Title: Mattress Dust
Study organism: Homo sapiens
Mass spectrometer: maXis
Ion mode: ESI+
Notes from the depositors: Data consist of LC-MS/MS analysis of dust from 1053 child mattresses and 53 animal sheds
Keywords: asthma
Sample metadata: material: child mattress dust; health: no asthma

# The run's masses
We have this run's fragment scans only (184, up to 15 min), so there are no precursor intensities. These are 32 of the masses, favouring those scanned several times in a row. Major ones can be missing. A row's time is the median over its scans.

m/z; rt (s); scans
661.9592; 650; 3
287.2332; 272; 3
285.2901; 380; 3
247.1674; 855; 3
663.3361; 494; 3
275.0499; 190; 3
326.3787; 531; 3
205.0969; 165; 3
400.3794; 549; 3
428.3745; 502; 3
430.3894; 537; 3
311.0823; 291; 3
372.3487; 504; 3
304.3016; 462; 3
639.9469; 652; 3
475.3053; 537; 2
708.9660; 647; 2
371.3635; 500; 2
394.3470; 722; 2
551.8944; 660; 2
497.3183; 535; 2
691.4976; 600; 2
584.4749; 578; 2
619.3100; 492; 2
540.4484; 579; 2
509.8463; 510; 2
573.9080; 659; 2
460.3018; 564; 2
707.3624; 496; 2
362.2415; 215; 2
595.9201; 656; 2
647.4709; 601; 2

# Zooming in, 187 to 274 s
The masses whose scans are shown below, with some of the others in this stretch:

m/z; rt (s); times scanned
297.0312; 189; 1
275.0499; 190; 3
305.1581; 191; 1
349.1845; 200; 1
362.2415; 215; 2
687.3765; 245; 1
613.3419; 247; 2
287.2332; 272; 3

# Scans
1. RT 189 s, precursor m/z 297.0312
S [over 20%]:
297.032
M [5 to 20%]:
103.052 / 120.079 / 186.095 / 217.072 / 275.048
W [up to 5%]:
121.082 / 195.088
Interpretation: Composition C13H10N2NaO3S+; not identified further. A better scan would help confirm this.

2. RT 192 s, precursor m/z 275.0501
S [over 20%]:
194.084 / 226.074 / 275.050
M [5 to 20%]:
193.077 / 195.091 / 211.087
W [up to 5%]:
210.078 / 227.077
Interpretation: [M+H]+ of Ensulizole (C13H10N2O3S); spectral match. O=S(=O)(O)c1ccc2[nH]c(-c3ccccc3)nc2c1.
Peak formulas, by exact mass:
- 193.077 = C13H9N2+ (*c1ccc2[nH]c(-c3ccccc3)nc2c1)
- 195.091 = C13H11N2+ (*c1ccc2[nH]c(-c3ccccc3)nc2c1)
- 211.087 = C13H11N2O+
- 275.050 = precursor

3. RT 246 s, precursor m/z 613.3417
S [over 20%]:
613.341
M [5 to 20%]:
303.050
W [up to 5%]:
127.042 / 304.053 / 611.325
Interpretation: Composition C26H54NaO14+; not identified further. Another ion of the same compound would help confirm this.

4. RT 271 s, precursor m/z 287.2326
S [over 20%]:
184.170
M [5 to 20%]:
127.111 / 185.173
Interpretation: Likely carboxymethyl-dimethyl-[3-(octanoylamino)propyl]azanium, CCCCCCCC(=O)NCCC[N+](C)(C)CC(=O)[O-] (C15H30N2O3, [M+H]+). Confidence 0.82.
Possible structures for C15H30N2O3 [M+H]+ (probability):
- carboxymethyl-dimethyl-[3-(octanoylamino)propyl]azanium, CCCCCCCC(=O)NCCC[N+](C)(C)CC(=O)[O-] 0.82
- something else 0.18
Peak formulas, by exact mass:
- 127.111 = C8H15O+ (*C(=O)CCCCCCC)
- 184.170 = C11H22NO+ (*CCCNC(=O)CCCCCCC)

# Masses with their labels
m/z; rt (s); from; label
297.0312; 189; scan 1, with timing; probably [M+Na]+ of the molecule that gives 275.0499 (putatively Ensulizole), usually a lab contaminant
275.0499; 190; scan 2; putatively Ensulizole, C13H10N2O3S [M+H]+, usually a lab contaminant
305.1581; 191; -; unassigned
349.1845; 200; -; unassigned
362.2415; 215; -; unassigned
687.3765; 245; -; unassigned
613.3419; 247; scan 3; probably C26H54NaO14+
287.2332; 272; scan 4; likely carboxymethyl-dimethyl-[3-(octanoylamino)propyl]azanium, C15H30N2O3 [M+H]+, usually a lab contaminant

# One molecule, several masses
- At 190 s, 2 masses probably come from one molecule, putatively Ensulizole (C13H10N2O3S), usually a lab contaminant: 275.0499 [M+H]+ and 297.0312 [M+Na]+.